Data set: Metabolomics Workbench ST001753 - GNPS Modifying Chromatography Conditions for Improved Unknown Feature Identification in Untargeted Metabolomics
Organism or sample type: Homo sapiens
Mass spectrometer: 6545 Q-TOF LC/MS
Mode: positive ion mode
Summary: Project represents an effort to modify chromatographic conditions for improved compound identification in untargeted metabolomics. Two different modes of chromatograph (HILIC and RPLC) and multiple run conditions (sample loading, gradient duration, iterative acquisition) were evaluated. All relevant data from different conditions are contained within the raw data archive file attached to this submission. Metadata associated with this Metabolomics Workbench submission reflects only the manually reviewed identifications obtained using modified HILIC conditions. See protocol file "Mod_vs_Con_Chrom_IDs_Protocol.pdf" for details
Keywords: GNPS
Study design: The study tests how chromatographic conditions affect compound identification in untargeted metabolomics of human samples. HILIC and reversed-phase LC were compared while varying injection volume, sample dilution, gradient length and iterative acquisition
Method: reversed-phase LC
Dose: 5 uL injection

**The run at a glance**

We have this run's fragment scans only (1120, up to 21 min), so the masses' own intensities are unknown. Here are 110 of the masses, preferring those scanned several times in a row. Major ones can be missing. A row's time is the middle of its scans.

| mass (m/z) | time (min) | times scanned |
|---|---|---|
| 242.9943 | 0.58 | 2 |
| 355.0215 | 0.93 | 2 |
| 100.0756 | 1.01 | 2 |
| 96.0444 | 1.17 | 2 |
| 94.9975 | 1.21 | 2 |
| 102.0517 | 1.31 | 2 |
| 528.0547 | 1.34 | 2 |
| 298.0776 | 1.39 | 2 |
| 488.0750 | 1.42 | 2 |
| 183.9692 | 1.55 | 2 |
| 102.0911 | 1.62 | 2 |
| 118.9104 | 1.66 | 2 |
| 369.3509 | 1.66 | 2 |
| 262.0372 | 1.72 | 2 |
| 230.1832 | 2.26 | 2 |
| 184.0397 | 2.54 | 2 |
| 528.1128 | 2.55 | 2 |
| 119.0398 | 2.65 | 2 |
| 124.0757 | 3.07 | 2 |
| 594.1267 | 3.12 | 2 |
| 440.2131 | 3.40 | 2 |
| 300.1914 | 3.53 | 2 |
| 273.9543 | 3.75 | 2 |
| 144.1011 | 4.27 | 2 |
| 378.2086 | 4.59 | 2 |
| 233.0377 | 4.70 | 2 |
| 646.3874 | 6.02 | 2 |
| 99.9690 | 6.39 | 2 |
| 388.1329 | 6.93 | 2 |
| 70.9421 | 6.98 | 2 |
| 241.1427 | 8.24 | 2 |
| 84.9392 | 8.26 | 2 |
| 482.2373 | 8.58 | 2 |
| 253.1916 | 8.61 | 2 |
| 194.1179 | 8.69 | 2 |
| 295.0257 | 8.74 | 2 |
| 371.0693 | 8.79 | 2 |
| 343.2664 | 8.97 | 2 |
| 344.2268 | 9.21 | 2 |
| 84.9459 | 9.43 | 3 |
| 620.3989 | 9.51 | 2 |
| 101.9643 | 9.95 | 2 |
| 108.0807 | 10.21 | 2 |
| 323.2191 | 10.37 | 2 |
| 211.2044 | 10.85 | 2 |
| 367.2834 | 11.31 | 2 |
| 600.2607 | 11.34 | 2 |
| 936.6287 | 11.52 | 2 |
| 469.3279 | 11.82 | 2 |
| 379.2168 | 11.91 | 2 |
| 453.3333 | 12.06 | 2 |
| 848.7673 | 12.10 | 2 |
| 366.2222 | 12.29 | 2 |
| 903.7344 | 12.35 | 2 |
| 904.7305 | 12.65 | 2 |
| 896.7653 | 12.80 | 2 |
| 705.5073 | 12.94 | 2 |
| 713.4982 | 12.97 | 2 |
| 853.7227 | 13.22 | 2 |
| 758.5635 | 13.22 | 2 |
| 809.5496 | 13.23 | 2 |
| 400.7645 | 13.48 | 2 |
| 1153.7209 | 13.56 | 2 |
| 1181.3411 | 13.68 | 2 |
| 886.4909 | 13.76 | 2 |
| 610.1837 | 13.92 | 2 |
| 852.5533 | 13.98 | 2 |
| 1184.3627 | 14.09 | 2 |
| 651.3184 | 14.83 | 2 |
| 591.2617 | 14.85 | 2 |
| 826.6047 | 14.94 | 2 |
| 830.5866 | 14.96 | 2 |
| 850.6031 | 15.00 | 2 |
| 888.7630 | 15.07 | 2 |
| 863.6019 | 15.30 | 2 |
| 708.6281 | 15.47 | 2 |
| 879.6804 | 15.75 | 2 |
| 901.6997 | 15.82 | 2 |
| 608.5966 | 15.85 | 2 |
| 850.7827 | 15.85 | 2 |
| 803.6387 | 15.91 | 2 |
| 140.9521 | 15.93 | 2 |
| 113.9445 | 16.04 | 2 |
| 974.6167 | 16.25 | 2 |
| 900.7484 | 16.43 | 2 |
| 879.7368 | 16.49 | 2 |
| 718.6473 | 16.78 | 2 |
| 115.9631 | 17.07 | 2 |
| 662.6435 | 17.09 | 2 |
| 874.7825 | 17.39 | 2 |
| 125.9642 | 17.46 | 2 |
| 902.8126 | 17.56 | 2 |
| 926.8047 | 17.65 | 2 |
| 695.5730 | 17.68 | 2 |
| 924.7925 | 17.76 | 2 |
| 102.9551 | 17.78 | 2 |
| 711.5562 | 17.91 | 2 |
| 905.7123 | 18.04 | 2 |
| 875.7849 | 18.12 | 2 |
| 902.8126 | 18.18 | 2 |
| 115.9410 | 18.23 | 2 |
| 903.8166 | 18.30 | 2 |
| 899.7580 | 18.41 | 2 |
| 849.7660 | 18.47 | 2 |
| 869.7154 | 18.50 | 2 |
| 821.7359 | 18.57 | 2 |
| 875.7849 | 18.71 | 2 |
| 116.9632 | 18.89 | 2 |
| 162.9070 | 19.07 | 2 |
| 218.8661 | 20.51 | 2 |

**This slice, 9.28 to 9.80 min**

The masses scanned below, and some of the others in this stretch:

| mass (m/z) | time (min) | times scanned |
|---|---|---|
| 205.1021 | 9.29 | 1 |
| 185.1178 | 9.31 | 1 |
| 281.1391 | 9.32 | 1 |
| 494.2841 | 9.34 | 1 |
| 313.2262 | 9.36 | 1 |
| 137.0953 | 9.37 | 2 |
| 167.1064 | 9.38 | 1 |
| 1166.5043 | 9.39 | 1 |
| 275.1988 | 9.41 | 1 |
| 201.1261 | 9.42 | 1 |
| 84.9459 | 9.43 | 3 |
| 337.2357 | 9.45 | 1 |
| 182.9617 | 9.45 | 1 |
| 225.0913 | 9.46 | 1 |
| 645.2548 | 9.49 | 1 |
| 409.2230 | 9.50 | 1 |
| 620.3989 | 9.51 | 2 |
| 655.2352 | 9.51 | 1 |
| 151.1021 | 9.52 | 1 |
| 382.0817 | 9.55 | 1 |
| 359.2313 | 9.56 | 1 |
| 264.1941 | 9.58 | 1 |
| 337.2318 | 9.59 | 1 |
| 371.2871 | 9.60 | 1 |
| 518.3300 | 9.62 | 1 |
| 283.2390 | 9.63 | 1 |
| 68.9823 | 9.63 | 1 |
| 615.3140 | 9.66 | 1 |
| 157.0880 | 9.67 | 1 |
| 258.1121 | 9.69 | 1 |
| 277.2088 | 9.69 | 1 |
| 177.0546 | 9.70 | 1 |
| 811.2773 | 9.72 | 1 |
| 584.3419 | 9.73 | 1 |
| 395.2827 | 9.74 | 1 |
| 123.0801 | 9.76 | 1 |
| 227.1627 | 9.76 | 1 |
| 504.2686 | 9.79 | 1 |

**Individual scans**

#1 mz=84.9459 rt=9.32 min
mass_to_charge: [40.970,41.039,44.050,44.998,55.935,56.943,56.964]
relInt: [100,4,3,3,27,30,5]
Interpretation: Likely inorganic or metal-containing ion. (p = 0.80)

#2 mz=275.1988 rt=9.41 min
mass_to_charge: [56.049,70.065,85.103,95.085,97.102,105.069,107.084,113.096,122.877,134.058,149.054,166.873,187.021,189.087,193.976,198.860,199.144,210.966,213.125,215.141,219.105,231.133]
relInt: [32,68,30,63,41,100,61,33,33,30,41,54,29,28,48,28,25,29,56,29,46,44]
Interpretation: Low-mass fragments fit 105.069 C8H9+, 97.102 C7H13+, 95.085 C7H11+, 70.065 C4H8N+, 56.049 C3H6N+. Commonly read as 70.065 (proline immonium), though other structures fit. No formula scored well. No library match.

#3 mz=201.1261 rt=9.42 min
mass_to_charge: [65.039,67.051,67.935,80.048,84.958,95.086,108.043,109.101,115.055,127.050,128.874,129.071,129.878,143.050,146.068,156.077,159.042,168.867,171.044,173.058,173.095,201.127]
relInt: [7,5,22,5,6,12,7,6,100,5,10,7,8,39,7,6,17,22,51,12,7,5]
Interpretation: Low-mass fragments fit 109.101 C8H13+, 95.086 C7H11+, 65.039 C5H5+. No formula scored well. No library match.

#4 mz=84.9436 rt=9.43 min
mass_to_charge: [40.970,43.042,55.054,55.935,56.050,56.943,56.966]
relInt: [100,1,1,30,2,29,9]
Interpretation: Likely inorganic or metal-containing ion. (p = 0.80)

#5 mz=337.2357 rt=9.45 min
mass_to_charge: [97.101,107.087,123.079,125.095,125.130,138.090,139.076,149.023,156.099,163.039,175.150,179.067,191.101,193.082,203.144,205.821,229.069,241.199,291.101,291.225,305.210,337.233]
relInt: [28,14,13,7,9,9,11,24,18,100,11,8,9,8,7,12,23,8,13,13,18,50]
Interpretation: Tentative composition C20H33O4+. The call may need more than this one scan. (p = 0.61).
Peaks:
- 97.101 = C7H13+
- 123.079 = C8H11O+
- 125.095 = C8H13O+
- 139.076 = C8H11O2+
- 149.023 = C8H5O3+
- 163.039 = C9H7O3+
- 305.210 = C19H29O3+
- 337.233 = precursor

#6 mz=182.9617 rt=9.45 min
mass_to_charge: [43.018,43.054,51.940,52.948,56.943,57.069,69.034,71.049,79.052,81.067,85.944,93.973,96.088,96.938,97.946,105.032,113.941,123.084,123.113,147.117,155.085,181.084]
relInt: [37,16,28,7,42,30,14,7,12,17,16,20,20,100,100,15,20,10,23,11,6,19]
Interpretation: No formula scored well. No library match.

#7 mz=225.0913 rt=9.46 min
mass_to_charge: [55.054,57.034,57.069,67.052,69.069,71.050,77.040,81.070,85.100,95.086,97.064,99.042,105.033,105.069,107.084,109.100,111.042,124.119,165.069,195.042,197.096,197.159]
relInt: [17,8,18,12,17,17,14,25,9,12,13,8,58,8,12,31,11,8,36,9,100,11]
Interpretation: Likely formula C15H12O2 ([M+H]+, ion C15H13O2+). (p = 0.78).
Peaks:
- 55.054 = C4H7+
- 57.034 = C3H5O+
- 71.050 = C4H7O+
- 105.033 = C7H5O+
- 105.069 = C8H9+
- 165.069 = C13H9+
- 197.096 = C14H13O+

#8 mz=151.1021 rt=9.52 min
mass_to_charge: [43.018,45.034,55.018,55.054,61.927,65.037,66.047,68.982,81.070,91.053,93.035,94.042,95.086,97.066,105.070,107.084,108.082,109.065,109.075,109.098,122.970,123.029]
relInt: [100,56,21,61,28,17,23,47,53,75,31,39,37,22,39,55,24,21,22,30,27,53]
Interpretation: Low-mass fragments fit 108.082 C7H10N+. No formula scored well. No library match.

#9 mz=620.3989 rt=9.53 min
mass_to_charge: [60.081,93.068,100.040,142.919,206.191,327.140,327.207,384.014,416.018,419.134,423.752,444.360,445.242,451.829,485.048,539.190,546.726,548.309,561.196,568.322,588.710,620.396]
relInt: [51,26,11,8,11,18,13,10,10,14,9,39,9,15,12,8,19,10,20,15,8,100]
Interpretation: Low-mass fragments fit 100.040 C4H6NO2+, 60.081 C3H10N+. No formula scored well. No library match.

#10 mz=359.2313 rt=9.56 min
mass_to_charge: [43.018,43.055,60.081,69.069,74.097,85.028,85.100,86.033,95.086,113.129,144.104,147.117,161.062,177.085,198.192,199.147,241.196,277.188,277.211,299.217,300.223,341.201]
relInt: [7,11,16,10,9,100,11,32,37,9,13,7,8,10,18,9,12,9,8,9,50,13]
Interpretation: Tentative composition C16H31N4O5+. The call may need more than this one scan. (p = 0.76).
Chance of each structure for C16H30N4O5 [M+H]+:
- 0.27 Gln-Val-Leu, CC(C)CC(NC(=O)C(NC(=O)C(N)CCC(N)=O)C(C)C)C(=O)O
- 0.08 Gln-Val-Ile, CCC(C)C(NC(=O)C(NC(=O)C(N)CCC(N)=O)C(C)C)C(=O)O
- 0.65 other
Peaks:
- 43.018 = C2H3O+
- 43.055 = C3H7+
- 60.081 = C3H10N+
- 69.069 = C5H9+
- 74.097 = C4H12N+
- 85.028 = C4H5O2+
- 85.100 = C6H13+
- 95.086 = C7H11+
- 147.117 = C11H15+
- 277.211 = C13H29N2O4+

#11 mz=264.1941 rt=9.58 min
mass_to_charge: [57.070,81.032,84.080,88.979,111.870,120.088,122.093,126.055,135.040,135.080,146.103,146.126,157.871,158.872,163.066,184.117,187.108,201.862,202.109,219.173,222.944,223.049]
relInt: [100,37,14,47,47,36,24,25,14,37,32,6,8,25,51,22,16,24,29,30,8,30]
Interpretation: Mass differences fit CH3NO to 219.173. Low-mass fragments fit 84.080 C5H10N+, 57.070 C4H9+. No formula scored well. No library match.

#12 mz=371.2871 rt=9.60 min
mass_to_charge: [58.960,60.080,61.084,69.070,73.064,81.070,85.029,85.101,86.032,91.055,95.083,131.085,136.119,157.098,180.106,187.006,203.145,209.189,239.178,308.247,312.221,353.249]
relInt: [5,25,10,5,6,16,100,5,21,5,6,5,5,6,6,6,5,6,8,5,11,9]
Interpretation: Low-mass fragments fit 91.055 C7H7+, 85.101 C6H13+, 85.029 C4H5O2+, 81.070 C6H9+, 69.070 C5H9+, 60.080 C3H10N+. Commonly read as 85.029 (the acylcarnitine marker), though other structures fit. No formula scored well. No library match.

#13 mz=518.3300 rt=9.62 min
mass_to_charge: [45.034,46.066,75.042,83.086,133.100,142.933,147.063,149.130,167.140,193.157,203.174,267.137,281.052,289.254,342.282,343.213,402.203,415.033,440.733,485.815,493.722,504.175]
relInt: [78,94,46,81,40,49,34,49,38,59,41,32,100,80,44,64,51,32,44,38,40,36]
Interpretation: Low-mass fragments fit 83.086 C6H11+, 45.034 C2H5O+. No formula scored well. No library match.

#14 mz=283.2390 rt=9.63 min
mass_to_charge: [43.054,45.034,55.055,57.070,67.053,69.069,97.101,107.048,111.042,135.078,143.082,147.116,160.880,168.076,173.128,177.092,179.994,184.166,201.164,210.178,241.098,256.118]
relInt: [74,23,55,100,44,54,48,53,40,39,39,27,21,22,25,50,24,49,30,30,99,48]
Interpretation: Low-mass fragments fit 97.101 C7H13+, 69.069 C5H9+, 57.070 C4H9+, 55.055 C4H7+, 45.034 C2H5O+, 43.054 C3H7+. No formula scored well. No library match.

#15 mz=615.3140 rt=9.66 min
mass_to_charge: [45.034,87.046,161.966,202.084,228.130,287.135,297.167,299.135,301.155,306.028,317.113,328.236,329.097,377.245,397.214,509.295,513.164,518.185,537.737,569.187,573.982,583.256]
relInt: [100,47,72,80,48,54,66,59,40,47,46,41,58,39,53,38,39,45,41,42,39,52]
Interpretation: Tentative composition C33H44N4NaO6+. This ion alone may not settle the call. (p = 0.83).
Peaks:
- 45.034 = C2H5O+
- 202.084 = C10H13NNaO2+
- 228.130 = C8H19N3NaO3+

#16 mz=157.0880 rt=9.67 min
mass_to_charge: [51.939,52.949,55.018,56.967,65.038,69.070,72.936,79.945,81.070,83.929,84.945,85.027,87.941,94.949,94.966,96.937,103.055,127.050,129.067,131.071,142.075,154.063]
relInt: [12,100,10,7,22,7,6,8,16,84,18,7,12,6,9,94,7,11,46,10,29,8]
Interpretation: Low-mass fragments fit 103.055 C8H7+, 81.070 C6H9+, 69.070 C5H9+, 55.018 C3H3O+. No formula scored well. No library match.

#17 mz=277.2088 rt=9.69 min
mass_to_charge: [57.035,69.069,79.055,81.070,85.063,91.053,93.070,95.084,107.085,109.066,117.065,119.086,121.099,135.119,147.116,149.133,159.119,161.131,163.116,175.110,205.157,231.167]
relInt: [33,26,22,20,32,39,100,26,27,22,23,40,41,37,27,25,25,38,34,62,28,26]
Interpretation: Mass differences fit C2H6O to 231.167. Low-mass fragments fit 69.069 C5H9+. No formula scored well. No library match.

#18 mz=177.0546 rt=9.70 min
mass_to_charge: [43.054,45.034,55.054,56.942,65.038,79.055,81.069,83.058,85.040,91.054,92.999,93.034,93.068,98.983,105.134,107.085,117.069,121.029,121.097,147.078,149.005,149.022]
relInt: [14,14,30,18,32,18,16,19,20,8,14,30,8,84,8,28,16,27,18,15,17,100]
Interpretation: Likely formula C10H8O3 ([M+H]+, ion C10H9O3+). Some main peaks are unassigned, so the spectrum may be mixed.

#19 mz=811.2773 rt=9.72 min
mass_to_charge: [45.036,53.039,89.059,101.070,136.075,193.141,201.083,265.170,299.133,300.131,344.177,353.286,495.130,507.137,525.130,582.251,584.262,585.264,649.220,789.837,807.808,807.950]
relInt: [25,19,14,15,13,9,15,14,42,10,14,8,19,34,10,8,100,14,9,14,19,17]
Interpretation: Low-mass fragments fit 101.070 C4H9N2O+, 89.059 C4H9O2+, 53.039 C4H5+. No formula scored well. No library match.

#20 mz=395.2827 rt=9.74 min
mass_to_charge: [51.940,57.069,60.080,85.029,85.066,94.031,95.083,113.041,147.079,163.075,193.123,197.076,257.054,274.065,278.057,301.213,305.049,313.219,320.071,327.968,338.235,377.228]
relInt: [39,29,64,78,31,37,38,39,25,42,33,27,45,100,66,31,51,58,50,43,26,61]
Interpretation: Low-mass fragments fit 85.066 C5H9O+, 85.029 C4H5O2+, 60.080 C3H10N+, 57.069 C4H9+. Commonly read as 85.029 (the acylcarnitine marker), though other structures fit. No formula scored well. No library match.

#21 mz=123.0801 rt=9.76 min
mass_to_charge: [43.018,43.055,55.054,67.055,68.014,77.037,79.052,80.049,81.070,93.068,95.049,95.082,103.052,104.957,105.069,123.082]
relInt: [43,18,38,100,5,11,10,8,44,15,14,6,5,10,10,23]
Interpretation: The ion is C8H11O+. (p = 1.00).
Peaks:
- 43.018 = C2H3O+
- 43.055 = C3H7+
- 55.054 = C4H7+
- 67.055 = C5H7+
- 81.070 = C6H9+
- 95.049 = C6H7O+
- 105.069 = C8H9+

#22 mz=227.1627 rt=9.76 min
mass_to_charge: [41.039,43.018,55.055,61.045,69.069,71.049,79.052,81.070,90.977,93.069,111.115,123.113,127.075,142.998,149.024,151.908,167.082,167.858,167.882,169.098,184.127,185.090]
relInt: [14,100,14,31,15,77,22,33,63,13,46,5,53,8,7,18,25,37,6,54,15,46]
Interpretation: Tentative composition C13H23O3+. The call may need more than this one scan.

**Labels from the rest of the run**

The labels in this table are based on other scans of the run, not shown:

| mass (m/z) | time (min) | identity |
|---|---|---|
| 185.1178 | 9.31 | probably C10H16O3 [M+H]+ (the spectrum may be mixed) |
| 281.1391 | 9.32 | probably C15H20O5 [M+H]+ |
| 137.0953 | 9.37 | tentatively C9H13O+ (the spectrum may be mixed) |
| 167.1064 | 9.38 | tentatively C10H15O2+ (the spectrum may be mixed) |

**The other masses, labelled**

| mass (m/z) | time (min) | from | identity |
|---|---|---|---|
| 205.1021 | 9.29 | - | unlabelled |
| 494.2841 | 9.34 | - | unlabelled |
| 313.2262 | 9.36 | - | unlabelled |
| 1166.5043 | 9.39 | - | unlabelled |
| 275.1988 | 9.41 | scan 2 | unlabelled |
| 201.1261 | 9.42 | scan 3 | unlabelled |
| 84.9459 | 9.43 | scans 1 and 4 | probably an inorganic or metal-containing ion |
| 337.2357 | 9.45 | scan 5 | tentatively C20H33O4+ |
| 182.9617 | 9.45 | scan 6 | unlabelled |
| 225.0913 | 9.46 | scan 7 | probably C15H12O2 [M+H]+ |
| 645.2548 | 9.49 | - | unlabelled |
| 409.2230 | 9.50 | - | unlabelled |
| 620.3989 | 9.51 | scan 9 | unlabelled |
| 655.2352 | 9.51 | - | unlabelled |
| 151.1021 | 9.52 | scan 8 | unlabelled |
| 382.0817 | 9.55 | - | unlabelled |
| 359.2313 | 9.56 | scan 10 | tentatively C16H31N4O5+ |
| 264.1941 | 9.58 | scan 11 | unlabelled |
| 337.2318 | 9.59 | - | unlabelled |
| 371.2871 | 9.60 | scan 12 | unlabelled |
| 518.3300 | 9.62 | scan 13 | unlabelled |
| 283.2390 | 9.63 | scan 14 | unlabelled |
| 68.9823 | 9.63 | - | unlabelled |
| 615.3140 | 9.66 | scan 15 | tentatively C33H44N4NaO6+ |
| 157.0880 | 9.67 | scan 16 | unlabelled |
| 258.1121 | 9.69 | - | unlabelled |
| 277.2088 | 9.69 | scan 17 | unlabelled |
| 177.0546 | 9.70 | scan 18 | probably C10H8O3 [M+H]+ (the spectrum may be mixed) |
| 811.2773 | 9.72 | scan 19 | unlabelled |
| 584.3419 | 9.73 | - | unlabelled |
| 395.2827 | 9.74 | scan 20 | unlabelled |
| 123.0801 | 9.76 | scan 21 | C8H11O+ |
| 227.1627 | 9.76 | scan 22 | tentatively C13H23O3+ |
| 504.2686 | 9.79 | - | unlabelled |